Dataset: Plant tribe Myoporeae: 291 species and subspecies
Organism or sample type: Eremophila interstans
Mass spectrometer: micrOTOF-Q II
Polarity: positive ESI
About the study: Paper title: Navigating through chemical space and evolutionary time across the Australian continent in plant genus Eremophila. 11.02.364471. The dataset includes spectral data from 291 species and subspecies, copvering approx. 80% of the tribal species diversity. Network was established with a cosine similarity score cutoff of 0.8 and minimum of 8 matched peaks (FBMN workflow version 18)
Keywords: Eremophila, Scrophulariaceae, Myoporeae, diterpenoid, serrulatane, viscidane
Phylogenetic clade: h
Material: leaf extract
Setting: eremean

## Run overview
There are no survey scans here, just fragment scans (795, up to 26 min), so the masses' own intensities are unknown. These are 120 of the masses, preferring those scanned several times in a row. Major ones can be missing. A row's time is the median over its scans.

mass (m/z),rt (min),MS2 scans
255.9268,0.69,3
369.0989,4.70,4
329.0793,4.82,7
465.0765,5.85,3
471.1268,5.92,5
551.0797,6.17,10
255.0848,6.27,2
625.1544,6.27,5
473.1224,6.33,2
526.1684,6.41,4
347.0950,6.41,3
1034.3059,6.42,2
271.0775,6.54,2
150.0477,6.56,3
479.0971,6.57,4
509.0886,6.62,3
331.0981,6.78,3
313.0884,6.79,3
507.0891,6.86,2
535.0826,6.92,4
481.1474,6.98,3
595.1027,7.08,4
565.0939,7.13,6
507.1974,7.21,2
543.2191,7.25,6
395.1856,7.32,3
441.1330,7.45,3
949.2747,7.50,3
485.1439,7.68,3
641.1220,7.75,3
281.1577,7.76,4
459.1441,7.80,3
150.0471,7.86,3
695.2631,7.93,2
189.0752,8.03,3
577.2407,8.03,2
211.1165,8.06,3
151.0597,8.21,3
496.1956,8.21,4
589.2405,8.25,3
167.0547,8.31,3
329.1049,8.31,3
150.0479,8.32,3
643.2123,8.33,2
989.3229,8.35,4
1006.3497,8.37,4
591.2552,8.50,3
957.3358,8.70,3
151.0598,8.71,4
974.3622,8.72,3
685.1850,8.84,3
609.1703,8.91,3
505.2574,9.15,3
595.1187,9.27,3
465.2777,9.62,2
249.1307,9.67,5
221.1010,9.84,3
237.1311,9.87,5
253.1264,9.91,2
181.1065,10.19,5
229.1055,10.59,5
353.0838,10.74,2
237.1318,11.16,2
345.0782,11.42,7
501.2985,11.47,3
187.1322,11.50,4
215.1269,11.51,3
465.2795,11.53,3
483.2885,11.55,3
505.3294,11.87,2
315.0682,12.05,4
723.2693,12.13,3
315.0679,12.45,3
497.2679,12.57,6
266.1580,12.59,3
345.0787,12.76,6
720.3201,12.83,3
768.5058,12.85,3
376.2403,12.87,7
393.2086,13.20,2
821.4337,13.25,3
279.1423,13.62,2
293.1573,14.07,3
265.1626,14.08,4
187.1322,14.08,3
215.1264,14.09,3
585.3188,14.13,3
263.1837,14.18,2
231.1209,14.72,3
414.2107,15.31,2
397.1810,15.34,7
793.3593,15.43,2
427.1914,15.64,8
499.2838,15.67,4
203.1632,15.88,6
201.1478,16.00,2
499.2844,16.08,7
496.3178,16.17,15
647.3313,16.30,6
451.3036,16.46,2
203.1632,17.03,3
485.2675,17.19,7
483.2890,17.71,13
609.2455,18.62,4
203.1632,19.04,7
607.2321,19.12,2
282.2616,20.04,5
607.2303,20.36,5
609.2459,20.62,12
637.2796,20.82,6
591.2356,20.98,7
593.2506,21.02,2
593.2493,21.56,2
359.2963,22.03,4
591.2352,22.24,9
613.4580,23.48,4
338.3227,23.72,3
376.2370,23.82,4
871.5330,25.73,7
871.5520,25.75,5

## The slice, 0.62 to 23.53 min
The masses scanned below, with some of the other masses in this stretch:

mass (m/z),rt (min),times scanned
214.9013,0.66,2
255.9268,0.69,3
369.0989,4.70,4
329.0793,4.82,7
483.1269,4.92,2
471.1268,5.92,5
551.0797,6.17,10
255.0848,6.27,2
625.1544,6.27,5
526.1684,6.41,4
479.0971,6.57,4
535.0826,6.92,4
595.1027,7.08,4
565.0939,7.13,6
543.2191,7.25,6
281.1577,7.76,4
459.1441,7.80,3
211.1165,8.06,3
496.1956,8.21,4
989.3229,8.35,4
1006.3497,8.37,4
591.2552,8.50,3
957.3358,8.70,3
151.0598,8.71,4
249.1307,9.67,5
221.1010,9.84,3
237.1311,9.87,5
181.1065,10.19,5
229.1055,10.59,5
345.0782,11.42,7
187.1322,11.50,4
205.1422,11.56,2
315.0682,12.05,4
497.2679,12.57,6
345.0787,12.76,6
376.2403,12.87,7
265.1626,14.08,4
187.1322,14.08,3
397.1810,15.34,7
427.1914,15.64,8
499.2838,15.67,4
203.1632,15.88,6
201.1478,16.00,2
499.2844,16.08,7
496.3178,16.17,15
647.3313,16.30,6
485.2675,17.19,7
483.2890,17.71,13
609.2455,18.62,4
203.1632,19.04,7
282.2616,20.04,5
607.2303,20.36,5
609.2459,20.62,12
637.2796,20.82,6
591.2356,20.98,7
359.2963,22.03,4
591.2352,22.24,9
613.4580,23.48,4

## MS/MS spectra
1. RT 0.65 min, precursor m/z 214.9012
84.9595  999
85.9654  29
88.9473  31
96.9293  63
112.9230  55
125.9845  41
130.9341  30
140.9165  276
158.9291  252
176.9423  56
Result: Reads as inorganic or metal-containing ion. Confidence 0.80.

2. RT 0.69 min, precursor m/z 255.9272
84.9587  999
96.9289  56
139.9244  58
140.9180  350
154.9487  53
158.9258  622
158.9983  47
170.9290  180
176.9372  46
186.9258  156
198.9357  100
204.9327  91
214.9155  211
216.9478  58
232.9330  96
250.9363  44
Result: Reads as inorganic or metal-containing ion. Confidence 0.80.

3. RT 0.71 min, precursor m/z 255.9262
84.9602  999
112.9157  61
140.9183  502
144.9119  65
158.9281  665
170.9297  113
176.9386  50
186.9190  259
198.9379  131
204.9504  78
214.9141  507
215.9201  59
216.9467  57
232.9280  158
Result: Reads as inorganic or metal-containing ion. Confidence 0.80.

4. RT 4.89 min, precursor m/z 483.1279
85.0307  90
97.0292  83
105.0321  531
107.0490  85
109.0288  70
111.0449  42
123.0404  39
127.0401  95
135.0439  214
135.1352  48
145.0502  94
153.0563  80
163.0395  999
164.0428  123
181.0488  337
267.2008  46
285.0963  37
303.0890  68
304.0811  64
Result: Best ion formula, uncertain: C25H23O10+. Confidence 0.51.
Peak assignments:
- 97.0292: C5H5O2+
- 105.0321: C7H5O+
- 107.0490: C7H7O+
- 109.0288: C6H5O2+
- 111.0449: C6H7O2+
- 127.0401: C6H7O3+
- 135.0439: C8H7O2+
- 145.0502: C6H9O4+
- 153.0563: C8H9O3+
- 163.0395: C9H7O3+
- 181.0488: C9H9O4+
- 303.0890: C16H15O6+

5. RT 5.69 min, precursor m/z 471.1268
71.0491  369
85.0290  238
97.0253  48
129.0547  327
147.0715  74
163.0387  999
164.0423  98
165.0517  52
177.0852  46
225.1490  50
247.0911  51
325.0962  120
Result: Reads as metal adduct ion. Confidence 0.58.

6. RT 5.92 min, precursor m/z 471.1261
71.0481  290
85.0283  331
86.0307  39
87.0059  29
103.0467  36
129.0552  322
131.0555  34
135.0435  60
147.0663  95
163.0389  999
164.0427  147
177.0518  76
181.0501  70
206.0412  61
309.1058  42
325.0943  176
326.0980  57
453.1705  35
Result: Reads as metal adduct ion. Confidence 0.58.

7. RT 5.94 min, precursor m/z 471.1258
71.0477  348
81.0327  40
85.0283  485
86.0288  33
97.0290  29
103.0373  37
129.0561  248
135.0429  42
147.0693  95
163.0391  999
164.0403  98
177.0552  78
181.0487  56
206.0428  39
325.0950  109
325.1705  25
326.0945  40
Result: Reads as metal adduct ion. Confidence 0.58.

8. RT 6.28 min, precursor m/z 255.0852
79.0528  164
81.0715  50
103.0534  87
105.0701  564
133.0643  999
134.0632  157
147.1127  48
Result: Best ion formula, uncertain: C12H15O6+. Confidence 0.61.
Peak assignments:
- 79.0528: C6H7+
- 81.0715: C6H9+
- 103.0534: C8H7+
- 105.0701: C8H9+
- 133.0643: C9H9O+

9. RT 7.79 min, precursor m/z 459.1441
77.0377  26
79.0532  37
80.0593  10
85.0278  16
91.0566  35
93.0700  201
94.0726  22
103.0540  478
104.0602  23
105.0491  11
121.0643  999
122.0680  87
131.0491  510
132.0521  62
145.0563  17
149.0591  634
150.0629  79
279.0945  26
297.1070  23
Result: Best ion formula, uncertain: C20H27O12+. Confidence 0.51.
Peak assignments:
- 93.0700: C7H9+
- 103.0540: C8H7+
- 121.0643: C8H9O+
- 131.0491: C9H7O+
- 149.0591: C9H9O2+

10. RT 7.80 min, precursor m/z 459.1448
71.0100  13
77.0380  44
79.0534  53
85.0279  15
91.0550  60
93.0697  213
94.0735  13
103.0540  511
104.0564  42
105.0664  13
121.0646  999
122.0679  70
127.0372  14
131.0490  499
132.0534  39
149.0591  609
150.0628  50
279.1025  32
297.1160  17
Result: Best ion formula, uncertain: C20H27O12+. Confidence 0.51.
Peak assignments:
- 77.0380: C6H5+
- 79.0534: C6H7+
- 91.0550: C7H7+
- 93.0697: C7H9+
- 103.0540: C8H7+
- 121.0646: C8H9O+
- 131.0490: C9H7O+
- 149.0591: C9H9O2+

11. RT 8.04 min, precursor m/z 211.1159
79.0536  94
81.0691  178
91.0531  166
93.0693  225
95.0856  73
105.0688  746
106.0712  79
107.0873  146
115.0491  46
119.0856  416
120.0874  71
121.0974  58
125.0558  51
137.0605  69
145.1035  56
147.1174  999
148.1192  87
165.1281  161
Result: Best ion formula, uncertain: C12H19OS+. Confidence 0.51.
Peak assignments:
- 79.0536: C6H7+
- 81.0691: C6H9+
- 91.0531: C7H7+
- 93.0693: C7H9+
- 95.0856: C7H11+
- 105.0688: C8H9+
- 107.0873: C8H11+
- 119.0856: C9H11+ loss of C3H8OS
- 145.1035: C8H17S+ loss of C4H2O
- 147.1174: C11H15+ loss of CH4OS
- 165.1281: C11H17O+ loss of CH2S

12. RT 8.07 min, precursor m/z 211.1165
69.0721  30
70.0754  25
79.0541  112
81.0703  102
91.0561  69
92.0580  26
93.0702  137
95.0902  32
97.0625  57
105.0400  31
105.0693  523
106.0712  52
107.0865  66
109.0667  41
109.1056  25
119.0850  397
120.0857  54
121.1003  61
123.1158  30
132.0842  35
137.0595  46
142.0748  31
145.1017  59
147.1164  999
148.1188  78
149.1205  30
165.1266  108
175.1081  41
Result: Best ion formula, uncertain: C12H19OS+. Confidence 0.51.
Peak assignments:
- 79.0541: C6H7+
- 81.0703: C6H9+
- 91.0561: C4H11S+
- 93.0702: C7H9+
- 105.0693: C8H9+
- 107.0865: C8H11+
- 119.0850: C9H11+ loss of C3H8OS
- 121.1003: C9H13+ loss of C3H6OS
- 145.1017: C11H13+
- 147.1164: C11H15+ loss of CH4OS
- 165.1266: C11H17O+ loss of CH2S

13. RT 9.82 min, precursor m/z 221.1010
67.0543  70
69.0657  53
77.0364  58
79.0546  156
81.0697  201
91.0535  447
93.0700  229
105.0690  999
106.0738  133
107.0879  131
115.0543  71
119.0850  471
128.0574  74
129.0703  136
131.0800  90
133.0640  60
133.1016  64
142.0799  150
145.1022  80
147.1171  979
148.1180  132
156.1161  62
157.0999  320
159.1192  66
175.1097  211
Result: Best ion formula, uncertain: C13H17OS+. Confidence 0.51.
Peak assignments:
- 67.0543: C5H7+
- 79.0546: C6H7+
- 81.0697: C6H9+
- 91.0535: C7H7+
- 93.0700: C7H9+
- 105.0690: C8H9+
- 115.0543: C9H7+
- 119.0850: C9H11+
- 129.0703: C10H9+ loss of C3H8OS
- 133.0640: C9H9O+ loss of C4H8S
- 133.1016: C10H13+ loss of C3H4OS
- 145.1022: C11H13+ loss of C2H4OS
- 147.1171: C11H15+ loss of C2H2OS
- 157.0999: C12H13+ loss of CH4OS
- 175.1097: C12H15O+ loss of CH2S

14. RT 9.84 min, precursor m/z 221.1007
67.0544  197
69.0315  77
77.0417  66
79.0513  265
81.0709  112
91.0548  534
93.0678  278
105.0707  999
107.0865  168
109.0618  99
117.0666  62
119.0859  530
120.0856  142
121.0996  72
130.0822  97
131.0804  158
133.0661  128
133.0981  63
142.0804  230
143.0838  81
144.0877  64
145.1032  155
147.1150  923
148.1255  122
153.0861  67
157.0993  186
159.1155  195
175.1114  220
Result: Best ion formula, uncertain: C13H17OS+. Confidence 0.51.
Peak assignments:
- 67.0544: C5H7+
- 69.0315: C4H5O+
- 77.0417: C3H9S+
- 81.0709: C6H9+
- 91.0548: C7H7+
- 105.0707: C8H9+
- 107.0865: C8H11+
- 119.0859: C9H11+
- 121.0996: C9H13+
- 133.0661: C9H9O+ loss of C4H8S
- 147.1150: C11H15+ loss of C2H2OS
- 157.0993: C12H13+ loss of CH4OS
- 159.1155: C12H15+ loss of CH2OS
- 175.1114: C12H15O+ loss of CH2S

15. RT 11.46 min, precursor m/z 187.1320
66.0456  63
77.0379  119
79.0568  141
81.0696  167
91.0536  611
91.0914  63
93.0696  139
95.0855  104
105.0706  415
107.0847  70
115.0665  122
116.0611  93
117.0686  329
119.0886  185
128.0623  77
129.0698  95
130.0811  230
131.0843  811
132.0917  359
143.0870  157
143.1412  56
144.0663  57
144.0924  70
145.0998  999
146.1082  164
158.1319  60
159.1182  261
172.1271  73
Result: Best ion formula, uncertain: C10H19O3+.

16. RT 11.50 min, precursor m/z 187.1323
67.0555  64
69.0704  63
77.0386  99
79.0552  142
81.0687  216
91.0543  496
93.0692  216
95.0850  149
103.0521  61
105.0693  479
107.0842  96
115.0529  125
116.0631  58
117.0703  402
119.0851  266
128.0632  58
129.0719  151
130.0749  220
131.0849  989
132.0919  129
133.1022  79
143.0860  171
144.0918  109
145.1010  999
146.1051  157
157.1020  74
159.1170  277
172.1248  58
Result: Best ion formula, uncertain: C10H19O3+.

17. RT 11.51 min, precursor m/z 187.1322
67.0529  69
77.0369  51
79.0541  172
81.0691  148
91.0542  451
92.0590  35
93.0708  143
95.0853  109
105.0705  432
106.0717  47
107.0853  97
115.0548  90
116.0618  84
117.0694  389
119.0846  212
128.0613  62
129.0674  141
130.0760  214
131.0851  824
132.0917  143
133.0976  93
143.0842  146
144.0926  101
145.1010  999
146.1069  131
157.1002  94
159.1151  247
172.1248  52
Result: Best ion formula, uncertain: C10H19O3+.

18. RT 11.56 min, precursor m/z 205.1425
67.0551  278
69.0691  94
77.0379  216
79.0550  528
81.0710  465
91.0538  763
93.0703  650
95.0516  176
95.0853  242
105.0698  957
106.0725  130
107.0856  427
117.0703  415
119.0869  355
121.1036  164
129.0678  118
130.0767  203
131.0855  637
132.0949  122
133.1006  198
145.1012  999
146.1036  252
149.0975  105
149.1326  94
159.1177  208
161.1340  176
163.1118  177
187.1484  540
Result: Best ion formula, uncertain: C10H21O4+. The call may need more than this one scan. Confidence 0.67.
Peak assignments:
- 67.0551: C5H7+
- 69.0691: C5H9+
- 77.0379: C6H5+
- 79.0550: C6H7+
- 81.0710: C6H9+
- 91.0538: C7H7+
- 93.0703: C7H9+
- 95.0853: C7H11+
- 105.0698: C8H9+
- 107.0856: C8H11+
- 117.0703: C9H9+
- 119.0869: C9H11+
- 133.1006: C10H13+

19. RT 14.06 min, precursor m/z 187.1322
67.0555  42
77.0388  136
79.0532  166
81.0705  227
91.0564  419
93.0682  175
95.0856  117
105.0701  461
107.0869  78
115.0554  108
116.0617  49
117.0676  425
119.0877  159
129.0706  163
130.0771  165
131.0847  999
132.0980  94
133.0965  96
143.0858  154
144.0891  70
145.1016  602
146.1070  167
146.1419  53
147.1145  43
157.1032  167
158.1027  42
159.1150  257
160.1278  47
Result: Best ion formula, uncertain: C10H19O3+.

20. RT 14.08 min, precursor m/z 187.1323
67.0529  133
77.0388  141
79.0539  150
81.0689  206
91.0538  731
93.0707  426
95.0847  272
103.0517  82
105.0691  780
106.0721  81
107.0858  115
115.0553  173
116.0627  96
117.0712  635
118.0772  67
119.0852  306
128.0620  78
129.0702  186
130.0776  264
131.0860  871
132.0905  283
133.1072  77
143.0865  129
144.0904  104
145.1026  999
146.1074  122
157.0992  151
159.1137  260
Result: Best ion formula, uncertain: C10H19O3+. Confidence 0.86.
Peak assignments:
- 67.0529: C5H7+
- 77.0388: C6H5+
- 79.0539: C6H7+
- 81.0689: C6H9+
- 91.0538: C7H7+
- 93.0707: C7H9+
- 95.0847: C7H11+ loss of C3H8O3
- 105.0691: C8H9+
- 107.0858: C8H11+
- 117.0712: C9H9+
- 119.0852: C9H11+

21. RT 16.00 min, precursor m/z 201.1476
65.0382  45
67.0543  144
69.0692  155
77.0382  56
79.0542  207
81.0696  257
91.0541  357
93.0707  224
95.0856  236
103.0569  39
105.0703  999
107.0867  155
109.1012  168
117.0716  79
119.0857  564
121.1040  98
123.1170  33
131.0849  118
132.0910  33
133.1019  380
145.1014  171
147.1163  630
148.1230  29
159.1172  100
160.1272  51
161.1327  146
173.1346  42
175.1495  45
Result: Best ion formula, uncertain: C11H21O3+. Confidence 0.65.
Peak assignments:
- 65.0382: C5H5+
- 67.0543: C5H7+
- 69.0692: C5H9+
- 77.0382: C6H5+
- 79.0542: C6H7+
- 81.0696: C6H9+
- 91.0541: C7H7+
- 93.0707: C7H9+
- 95.0856: C7H11+
- 105.0703: C8H9+
- 107.0867: C8H11+
- 109.1012: C8H13+ loss of C3H8O3
- 117.0716: C9H9+
- 119.0857: C9H11+
- 131.0849: C10H11+
- 133.1019: C10H13+
- 147.1163: C11H15+ loss of 3 H2O

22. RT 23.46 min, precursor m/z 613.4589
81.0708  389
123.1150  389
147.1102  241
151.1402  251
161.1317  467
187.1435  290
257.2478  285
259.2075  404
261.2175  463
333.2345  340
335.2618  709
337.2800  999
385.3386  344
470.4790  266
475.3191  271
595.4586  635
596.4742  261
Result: Best ion formula, uncertain: C37H61N2O5+. A better scan would help confirm this. Confidence 0.76.
Peak assignments:
- 81.0708: C6H9+
- 123.1150: C9H15+
- 161.1317: C12H17+
- 187.1435: C9H19N2O2+
- 257.2478: C16H33O2+
- 259.2075: C18H27O+
- 261.2175: C13H29N2O3+
- 385.3386: C22H45N2O3+
- 475.3191: C27H43N2O5+

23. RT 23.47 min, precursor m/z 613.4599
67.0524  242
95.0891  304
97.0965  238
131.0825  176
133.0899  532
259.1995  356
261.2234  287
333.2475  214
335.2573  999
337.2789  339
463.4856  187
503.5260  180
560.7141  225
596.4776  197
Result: Best ion formula, uncertain: C37H61N2O5+. A better scan would help confirm this. Confidence 0.76.
Peak assignments:
- 67.0524: C5H7+
- 131.0825: C5H11N2O2+
- 259.1995: C13H27N2O3+
- 261.2234: C18H29O+

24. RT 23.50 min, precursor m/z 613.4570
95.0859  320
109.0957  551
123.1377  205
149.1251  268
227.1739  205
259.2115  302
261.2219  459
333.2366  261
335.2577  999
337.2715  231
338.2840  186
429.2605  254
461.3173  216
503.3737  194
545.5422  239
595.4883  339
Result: Best ion formula, uncertain: C37H61N2O5+. A better scan would help confirm this. Confidence 0.79.
Peak assignments:
- 95.0859: C7H11+
- 227.1739: C12H23N2O2+
- 261.2219: C18H29O+
- 333.2366: C16H33N2O5+
- 338.2840: C24H36N+
- 429.2605: C26H37O5+
- 503.3737: C31H51O5+

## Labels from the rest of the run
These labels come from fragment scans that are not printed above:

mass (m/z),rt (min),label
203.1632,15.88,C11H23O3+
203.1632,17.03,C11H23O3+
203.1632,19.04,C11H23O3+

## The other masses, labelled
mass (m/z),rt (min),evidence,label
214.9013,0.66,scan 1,probably an inorganic or metal-containing ion
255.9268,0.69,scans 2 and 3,probably an inorganic or metal-containing ion
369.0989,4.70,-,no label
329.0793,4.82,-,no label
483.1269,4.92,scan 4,tentatively C25H23O10+
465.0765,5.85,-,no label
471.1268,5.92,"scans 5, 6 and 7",probably a metal adduct ion
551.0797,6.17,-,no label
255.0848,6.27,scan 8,tentatively C12H15O6+
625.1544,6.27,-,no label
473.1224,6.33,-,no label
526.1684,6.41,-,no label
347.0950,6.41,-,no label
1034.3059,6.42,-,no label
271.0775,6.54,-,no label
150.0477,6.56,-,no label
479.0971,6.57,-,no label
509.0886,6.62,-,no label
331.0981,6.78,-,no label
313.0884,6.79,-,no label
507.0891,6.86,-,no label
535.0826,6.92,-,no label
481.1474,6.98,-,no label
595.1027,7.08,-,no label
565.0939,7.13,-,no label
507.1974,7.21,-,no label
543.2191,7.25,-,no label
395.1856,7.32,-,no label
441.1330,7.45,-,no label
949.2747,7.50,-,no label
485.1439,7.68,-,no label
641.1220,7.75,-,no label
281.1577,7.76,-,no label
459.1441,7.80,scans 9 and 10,tentatively C20H27O12+
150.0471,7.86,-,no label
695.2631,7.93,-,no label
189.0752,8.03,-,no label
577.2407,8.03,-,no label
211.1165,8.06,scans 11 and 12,tentatively C12H19OS+
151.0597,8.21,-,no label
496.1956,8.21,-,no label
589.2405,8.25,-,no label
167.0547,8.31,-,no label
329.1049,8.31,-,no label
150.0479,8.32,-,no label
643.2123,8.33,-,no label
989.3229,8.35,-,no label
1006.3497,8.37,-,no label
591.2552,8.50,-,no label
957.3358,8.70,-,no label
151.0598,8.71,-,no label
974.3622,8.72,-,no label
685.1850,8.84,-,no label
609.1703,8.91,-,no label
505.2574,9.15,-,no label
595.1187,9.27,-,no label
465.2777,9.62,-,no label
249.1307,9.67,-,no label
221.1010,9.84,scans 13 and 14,tentatively C13H17OS+
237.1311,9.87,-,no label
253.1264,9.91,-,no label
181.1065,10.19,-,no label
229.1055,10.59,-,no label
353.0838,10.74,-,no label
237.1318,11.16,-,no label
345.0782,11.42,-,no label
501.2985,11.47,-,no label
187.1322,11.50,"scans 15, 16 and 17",tentatively C10H19O3+
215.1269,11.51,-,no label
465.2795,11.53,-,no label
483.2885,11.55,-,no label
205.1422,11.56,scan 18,tentatively C10H21O4+
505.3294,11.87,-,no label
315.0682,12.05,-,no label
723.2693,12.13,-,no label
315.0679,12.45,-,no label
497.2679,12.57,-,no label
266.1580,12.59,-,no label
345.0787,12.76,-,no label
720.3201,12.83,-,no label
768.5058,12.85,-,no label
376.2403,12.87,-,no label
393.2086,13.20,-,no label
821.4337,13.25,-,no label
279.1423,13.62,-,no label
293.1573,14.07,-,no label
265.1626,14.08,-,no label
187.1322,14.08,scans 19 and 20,tentatively C10H19O3+
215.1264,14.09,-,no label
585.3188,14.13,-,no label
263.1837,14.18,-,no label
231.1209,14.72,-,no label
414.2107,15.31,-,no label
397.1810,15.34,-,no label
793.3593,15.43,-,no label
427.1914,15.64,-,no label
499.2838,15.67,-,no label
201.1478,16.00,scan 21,tentatively C11H21O3+
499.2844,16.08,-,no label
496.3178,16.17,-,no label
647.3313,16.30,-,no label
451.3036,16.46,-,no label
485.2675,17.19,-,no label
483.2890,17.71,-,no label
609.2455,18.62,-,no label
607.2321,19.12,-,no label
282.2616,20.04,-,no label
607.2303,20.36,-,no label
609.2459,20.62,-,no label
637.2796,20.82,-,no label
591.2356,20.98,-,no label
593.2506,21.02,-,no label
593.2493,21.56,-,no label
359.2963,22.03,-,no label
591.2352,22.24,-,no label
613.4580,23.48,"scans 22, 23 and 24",tentatively C37H61N2O5+
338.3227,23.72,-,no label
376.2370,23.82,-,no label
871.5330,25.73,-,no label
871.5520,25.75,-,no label